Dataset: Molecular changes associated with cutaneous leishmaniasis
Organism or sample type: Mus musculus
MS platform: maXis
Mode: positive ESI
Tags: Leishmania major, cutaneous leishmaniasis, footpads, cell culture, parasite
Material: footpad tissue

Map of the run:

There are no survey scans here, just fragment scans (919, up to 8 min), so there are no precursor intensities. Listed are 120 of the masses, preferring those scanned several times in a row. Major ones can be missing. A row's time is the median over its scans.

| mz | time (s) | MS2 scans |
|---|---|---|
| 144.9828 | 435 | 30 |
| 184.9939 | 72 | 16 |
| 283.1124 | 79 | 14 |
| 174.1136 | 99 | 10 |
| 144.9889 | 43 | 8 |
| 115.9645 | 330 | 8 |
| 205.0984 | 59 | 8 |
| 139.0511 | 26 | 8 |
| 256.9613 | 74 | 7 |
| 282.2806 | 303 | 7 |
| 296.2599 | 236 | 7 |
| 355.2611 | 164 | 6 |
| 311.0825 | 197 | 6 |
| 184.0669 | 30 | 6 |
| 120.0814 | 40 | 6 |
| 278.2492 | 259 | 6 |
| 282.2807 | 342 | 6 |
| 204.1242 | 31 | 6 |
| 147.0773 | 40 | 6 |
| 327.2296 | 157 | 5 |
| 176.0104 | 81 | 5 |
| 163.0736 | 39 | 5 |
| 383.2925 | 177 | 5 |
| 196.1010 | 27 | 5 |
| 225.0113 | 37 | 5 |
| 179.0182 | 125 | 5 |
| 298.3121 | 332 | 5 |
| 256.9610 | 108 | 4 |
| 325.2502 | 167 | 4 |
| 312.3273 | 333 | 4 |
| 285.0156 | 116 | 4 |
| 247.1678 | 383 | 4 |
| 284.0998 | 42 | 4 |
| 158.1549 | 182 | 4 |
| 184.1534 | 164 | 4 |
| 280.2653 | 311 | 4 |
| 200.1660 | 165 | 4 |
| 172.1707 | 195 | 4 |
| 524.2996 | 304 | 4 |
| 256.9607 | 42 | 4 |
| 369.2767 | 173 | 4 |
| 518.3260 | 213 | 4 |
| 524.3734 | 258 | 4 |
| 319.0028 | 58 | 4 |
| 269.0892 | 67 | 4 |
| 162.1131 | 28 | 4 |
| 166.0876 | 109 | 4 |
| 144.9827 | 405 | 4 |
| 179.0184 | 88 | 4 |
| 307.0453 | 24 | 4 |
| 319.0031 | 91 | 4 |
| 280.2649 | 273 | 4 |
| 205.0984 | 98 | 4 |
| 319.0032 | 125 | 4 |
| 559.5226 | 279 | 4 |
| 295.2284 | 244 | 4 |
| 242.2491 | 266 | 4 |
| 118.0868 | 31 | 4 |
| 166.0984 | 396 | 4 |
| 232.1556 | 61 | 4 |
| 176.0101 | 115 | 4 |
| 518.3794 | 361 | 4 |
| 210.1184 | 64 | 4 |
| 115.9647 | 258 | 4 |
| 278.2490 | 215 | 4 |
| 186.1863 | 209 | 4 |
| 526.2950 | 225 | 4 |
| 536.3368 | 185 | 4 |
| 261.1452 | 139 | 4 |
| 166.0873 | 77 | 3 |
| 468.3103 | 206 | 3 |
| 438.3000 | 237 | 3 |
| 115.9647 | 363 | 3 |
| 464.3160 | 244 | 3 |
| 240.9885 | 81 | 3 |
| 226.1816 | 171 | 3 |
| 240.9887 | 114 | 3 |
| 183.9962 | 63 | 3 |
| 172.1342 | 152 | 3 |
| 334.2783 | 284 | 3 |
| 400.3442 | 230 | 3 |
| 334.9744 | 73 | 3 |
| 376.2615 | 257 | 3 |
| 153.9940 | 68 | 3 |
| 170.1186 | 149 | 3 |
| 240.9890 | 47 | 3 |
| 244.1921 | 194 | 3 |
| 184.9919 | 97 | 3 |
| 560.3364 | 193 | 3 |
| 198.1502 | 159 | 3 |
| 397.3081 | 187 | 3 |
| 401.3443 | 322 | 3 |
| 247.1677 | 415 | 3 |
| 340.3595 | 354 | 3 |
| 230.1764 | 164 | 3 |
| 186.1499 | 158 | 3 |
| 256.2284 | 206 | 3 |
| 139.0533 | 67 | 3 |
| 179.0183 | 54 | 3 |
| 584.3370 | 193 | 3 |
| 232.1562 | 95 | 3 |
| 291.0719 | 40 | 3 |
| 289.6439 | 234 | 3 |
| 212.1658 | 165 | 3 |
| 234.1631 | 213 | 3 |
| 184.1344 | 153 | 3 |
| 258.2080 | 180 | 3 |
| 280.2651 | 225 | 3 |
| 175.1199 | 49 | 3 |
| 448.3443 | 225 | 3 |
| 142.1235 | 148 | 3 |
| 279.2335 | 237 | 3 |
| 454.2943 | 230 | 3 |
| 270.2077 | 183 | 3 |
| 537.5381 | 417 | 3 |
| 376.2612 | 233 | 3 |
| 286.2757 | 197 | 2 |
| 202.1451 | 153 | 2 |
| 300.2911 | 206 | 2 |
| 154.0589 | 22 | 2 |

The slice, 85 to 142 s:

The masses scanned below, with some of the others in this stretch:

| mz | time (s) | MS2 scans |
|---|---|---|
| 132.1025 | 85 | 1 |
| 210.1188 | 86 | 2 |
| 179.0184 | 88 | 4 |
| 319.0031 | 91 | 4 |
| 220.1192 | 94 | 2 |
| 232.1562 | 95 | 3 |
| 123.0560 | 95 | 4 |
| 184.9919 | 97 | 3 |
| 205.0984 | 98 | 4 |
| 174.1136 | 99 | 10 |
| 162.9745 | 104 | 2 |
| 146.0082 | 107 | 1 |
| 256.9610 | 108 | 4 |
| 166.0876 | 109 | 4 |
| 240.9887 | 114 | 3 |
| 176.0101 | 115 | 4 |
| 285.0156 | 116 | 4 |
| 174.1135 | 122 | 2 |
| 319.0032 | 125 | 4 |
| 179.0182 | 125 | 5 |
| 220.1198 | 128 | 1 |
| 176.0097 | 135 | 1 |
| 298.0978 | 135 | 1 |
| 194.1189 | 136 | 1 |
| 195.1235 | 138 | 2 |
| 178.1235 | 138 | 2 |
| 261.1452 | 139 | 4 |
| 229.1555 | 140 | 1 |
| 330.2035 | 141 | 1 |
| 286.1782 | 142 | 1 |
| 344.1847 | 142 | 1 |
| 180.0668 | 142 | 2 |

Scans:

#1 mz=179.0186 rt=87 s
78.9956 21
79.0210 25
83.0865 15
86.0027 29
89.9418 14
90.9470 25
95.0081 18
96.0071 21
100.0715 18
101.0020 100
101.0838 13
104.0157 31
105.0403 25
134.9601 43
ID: No confident match or formula.

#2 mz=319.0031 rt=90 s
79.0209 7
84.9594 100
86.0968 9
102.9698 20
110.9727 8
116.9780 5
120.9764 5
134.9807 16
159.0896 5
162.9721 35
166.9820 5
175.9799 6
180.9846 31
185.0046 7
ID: Likely inorganic or metal-containing ion. This scan alone may not settle the call. Confidence 0.74.

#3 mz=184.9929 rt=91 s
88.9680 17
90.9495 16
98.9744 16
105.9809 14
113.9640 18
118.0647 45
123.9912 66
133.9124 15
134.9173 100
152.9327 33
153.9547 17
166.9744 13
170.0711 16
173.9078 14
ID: Likely inorganic or metal-containing ion. This scan alone may not settle the call. Confidence 0.75.

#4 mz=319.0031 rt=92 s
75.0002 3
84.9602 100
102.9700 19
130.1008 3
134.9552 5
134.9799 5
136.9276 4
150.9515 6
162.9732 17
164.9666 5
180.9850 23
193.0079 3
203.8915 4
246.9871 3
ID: Likely inorganic or metal-containing ion. This scan alone may not settle the call. Confidence 0.73.

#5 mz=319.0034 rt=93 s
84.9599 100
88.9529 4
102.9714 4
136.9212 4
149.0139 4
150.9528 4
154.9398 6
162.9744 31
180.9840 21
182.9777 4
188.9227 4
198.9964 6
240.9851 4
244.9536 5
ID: Likely inorganic or metal-containing ion. This scan alone may not settle the call. Confidence 0.54.

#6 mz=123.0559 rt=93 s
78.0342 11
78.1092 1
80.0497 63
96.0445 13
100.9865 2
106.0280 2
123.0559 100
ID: [M+H]+ of C6H6N2O, probably Nicotinamide, NC(=O)c1cccnc1. Confidence 0.90. Likely class: Pyridines and derivatives.
Ranked candidates for C6H6N2O [M+H]+: Nicotinamide, NC(=O)c1cccnc1: 0.90 | other: 0.10
Peaks: 78.0342 = C5H4N+ | 80.0497 = C5H6N+ | 96.0445 = C5H6NO+ | 123.0559 = C6H7N2O+ precursor

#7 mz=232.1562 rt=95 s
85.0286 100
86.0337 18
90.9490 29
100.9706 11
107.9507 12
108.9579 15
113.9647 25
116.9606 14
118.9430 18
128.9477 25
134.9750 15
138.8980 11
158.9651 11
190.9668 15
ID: Tentative composition C11H22NO4+. This scan alone may not settle the call. Some main peaks are unassigned, so the spectrum may be mixed.

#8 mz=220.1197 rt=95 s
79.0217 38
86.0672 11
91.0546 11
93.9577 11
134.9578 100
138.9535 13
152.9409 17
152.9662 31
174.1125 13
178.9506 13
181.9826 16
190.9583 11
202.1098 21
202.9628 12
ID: Tentative composition C9H18NO5+. This scan alone may not settle the call. Some main peaks are unassigned, so the spectrum may be mixed.

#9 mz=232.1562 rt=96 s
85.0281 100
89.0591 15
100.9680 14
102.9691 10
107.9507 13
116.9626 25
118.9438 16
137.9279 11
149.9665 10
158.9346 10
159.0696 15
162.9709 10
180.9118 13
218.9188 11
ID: Composition C11H22NO4+; not identified further. This scan alone may not settle the call. Some main peaks are unassigned, so the spectrum may be mixed.

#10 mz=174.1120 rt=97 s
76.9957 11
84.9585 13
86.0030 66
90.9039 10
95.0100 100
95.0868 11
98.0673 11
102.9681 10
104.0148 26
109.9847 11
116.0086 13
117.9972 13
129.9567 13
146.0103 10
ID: By mass alone: 95.0868 C7H11+.

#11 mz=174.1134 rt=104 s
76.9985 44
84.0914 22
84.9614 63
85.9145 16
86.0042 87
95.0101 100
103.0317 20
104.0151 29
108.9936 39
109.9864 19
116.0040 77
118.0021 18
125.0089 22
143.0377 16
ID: Tentative composition C8H16NO3+. This scan alone may not settle the call. Some main peaks are unassigned, so the spectrum may be mixed.

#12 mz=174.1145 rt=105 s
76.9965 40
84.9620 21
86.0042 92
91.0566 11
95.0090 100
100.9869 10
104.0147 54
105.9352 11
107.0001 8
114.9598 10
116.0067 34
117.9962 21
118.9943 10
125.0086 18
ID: Tentative composition C8H16NO3+. This scan alone may not settle the call. Some main peaks are unassigned, so the spectrum may be mixed.

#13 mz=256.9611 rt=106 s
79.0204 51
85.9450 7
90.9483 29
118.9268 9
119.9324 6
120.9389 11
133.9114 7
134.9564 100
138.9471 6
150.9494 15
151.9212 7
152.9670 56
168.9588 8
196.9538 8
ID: Likely inorganic or metal-containing ion. Confidence 0.80.

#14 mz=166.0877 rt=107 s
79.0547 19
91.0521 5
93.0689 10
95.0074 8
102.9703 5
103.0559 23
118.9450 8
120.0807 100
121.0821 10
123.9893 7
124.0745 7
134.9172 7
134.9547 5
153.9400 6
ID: [M+H]+ of C9H11NO2, probably Phenylalanine, NC(Cc1ccccc1)C(=O)O. Confidence 0.74.
Ranked candidates for C9H11NO2 [M+H]+: Phenylalanine, NC(Cc1ccccc1)C(=O)O: 0.74 | other: 0.26
Peaks: 79.0547 = C6H7+ | 93.0689 = C7H9+ | 103.0559 = C8H7+ | 120.0807 = C8H10N+ phenylalanine immonium | 124.0745 = C7H10NO+

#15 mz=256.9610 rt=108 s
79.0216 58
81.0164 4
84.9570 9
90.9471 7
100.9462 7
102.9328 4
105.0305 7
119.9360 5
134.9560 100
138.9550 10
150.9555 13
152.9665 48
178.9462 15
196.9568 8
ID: Likely inorganic or metal-containing ion. Confidence 0.80.

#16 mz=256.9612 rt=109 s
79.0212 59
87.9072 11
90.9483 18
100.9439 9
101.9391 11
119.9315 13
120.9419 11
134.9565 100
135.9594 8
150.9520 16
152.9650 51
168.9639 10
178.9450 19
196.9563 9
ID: Likely inorganic or metal-containing ion. Confidence 0.80.

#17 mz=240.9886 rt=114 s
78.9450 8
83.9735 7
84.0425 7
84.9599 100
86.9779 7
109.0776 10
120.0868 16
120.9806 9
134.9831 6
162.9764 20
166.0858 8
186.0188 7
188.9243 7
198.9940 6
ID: Likely inorganic or metal-containing ion. This scan alone may not settle the call. Confidence 0.78.

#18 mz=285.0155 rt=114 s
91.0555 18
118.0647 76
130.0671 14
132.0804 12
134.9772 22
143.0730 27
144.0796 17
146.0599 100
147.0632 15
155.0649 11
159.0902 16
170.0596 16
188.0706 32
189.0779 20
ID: Unknown.

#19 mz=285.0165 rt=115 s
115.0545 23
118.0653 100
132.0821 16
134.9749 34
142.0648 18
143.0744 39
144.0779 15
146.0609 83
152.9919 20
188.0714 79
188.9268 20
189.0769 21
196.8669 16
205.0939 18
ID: Formula candidates: C12H11Cl2N2O2+ 0.10.

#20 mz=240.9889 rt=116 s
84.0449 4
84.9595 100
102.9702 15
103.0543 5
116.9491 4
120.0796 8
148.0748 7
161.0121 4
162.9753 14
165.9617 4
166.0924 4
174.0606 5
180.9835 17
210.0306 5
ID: Likely inorganic or metal-containing ion. Confidence 0.80.

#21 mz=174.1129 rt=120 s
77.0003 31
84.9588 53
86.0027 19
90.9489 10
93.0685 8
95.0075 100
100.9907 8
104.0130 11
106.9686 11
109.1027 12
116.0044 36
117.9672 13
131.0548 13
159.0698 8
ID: Tentative composition C8H16NO3+. This scan alone may not settle the call. Some main peaks are unassigned, so the spectrum may be mixed.

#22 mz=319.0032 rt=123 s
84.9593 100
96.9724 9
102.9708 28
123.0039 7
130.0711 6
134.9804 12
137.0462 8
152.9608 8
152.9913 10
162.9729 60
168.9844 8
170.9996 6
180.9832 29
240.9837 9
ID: Formula candidates: C8H12N2NaO6S2+ 0.11.

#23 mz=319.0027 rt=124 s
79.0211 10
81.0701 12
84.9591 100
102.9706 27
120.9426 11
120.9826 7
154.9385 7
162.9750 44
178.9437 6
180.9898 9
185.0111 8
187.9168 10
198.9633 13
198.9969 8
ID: Formula candidates: C8H12N2NaO6S2+ 0.15.

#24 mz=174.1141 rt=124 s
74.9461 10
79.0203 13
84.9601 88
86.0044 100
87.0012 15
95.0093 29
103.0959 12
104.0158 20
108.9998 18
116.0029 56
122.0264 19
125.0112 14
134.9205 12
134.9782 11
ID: Tentative composition C8H16NO3+. This scan alone may not settle the call. Some main peaks are unassigned, so the spectrum may be mixed.

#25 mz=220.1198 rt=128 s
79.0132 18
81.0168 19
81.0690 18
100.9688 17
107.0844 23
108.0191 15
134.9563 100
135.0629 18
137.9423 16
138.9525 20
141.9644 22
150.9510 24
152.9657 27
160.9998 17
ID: Tentative composition C9H18NO5+. This scan alone may not settle the call. Some main peaks are unassigned, so the spectrum may be mixed.

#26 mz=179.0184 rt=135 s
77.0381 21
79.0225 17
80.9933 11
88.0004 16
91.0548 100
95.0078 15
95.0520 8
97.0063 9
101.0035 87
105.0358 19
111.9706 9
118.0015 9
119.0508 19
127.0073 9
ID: Formula candidates: C9H7O2S+ 0.09.

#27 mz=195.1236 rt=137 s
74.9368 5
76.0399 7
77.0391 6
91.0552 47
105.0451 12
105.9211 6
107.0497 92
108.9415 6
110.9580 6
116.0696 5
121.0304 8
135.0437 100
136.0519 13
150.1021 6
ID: Formula candidates: C9H15N4O+ 0.15. By mass alone: 116.0696 C5H10NO2+.

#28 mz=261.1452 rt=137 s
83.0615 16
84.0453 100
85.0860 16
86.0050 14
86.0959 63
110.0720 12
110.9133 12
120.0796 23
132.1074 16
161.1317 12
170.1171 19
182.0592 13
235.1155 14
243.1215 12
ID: Ion C11H21N2O5+, likely [M+H]+ of C11H20N2O5; structure open. This scan alone may not settle the call. Confidence 0.76.
Ranked candidates for C11H20N2O5 [M+H]+: gamma-Glutamylleucine, CC(C)CC(NC(=O)CCC(N)C(=O)O)C(=O)O: 0.06 | gamma-Glu-Ile, CCC(C)C(NC(=O)CCC(N)C(=O)O)C(=O)O: 0.05 | Glu-Leu, CC(C)CC(NC(=O)C(N)CCC(=O)O)C(=O)O: 0.03 | other: 0.86
Peaks: 83.0615 = C4H7N2+ | 84.0453 = C4H6NO+ | 86.0959 = C5H12N+ | 120.0796 = C8H10N+ | 170.1171 = C9H16NO2+

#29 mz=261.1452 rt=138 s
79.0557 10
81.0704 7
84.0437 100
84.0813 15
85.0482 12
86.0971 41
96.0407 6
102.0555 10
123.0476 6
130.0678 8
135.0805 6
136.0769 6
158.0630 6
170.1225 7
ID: Tentative composition C11H21N2O5+. Confidence 0.66.
Ranked candidates for C11H20N2O5 [M+H]+: Glu-Leu, CC(C)CC(NC(=O)C(N)CCC(=O)O)C(=O)O: 0.15 | gamma-Glu-Ile, CCC(C)C(NC(=O)CCC(N)C(=O)O)C(=O)O: 0.11 | 2-[[(4S)-4-amino-4-carboxybutanoyl]amino]hexanoic acid, CCCCC(NC(=O)CCC(N)C(=O)O)C(=O)O: 0.07 | gamma-Glutamylleucine, CC(C)CC(NC(=O)CCC(N)C(=O)O)C(=O)O: 0.06 | other: 0.61
Peaks: 79.0557 = C6H7+ | 81.0704 = C6H9+ | 84.0437 = C4H6NO+ | 84.0813 = C5H10N+ | 86.0971 = C5H12N+ | 102.0555 = C4H8NO2+ | 135.0805 = C9H11O+ | 136.0769 = C8H10NO+

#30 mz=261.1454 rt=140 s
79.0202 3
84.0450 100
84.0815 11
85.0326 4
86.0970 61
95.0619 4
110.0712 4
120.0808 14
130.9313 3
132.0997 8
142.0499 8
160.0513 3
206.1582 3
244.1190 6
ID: [M+H]+ of C11H20N2O5; a weak lead is gamma-Glutamylleucine, CC(C)CC(NC(=O)CCC(N)C(=O)O)C(=O)O or something close to it. Confidence 0.55.
Ranked candidates for C11H20N2O5 [M+H]+: gamma-Glutamylleucine, CC(C)CC(NC(=O)CCC(N)C(=O)O)C(=O)O: 0.29 | gamma-Glu-Ile, CCC(C)C(NC(=O)CCC(N)C(=O)O)C(=O)O: 0.07 | Glu-Leu, CC(C)CC(NC(=O)C(N)CCC(=O)O)C(=O)O: 0.04 | other: 0.60
Peaks: 84.0450 = C4H6NO+ | 84.0815 = C5H10N+ | 86.0970 = C5H12N+ | 120.0808 = C8H10N+ | 142.0499 = C6H8NO3+ | 244.1190 = C11H18NO5+

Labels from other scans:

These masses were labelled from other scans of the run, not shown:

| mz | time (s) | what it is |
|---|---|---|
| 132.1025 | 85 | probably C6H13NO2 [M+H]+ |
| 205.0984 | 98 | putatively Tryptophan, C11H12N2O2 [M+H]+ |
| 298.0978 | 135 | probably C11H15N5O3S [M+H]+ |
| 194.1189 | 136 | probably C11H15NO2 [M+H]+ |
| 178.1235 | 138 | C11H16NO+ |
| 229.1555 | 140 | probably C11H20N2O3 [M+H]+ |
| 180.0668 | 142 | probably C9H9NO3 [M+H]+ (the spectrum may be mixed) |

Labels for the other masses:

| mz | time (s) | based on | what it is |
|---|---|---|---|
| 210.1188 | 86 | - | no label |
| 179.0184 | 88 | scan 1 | no label |
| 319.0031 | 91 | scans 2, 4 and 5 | probably an inorganic or metal-containing ion |
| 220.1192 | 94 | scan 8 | tentatively C9H18NO5+ (the spectrum may be mixed) |
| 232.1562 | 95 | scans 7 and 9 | tentatively C11H22NO4+ (the spectrum may be mixed) |
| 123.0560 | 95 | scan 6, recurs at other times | likely Nicotinamide, C6H6N2O [M+H]+ (perhaps background, or a peak's tail) |
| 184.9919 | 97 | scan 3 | probably an inorganic or metal-containing ion |
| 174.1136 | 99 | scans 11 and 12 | tentatively C8H16NO3+ (the spectrum may be mixed) |
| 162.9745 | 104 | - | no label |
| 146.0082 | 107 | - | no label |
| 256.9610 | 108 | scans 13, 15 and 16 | probably an inorganic or metal-containing ion |
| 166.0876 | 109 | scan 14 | likely Phenylalanine, C9H11NO2 [M+H]+ |
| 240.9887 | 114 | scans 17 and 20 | probably an inorganic or metal-containing ion |
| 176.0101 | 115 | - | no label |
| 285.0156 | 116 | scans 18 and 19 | no label |
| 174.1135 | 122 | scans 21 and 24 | tentatively C8H16NO3+ (the spectrum may be mixed) |
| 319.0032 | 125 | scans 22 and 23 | no label |
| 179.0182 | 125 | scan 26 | no label |
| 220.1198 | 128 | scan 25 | tentatively C9H18NO5+ (the spectrum may be mixed) |
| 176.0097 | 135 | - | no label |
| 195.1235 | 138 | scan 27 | no label |
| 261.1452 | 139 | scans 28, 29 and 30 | tentatively gamma-Glutamylleucine or an isomer, C11H20N2O5 [M+H]+ |
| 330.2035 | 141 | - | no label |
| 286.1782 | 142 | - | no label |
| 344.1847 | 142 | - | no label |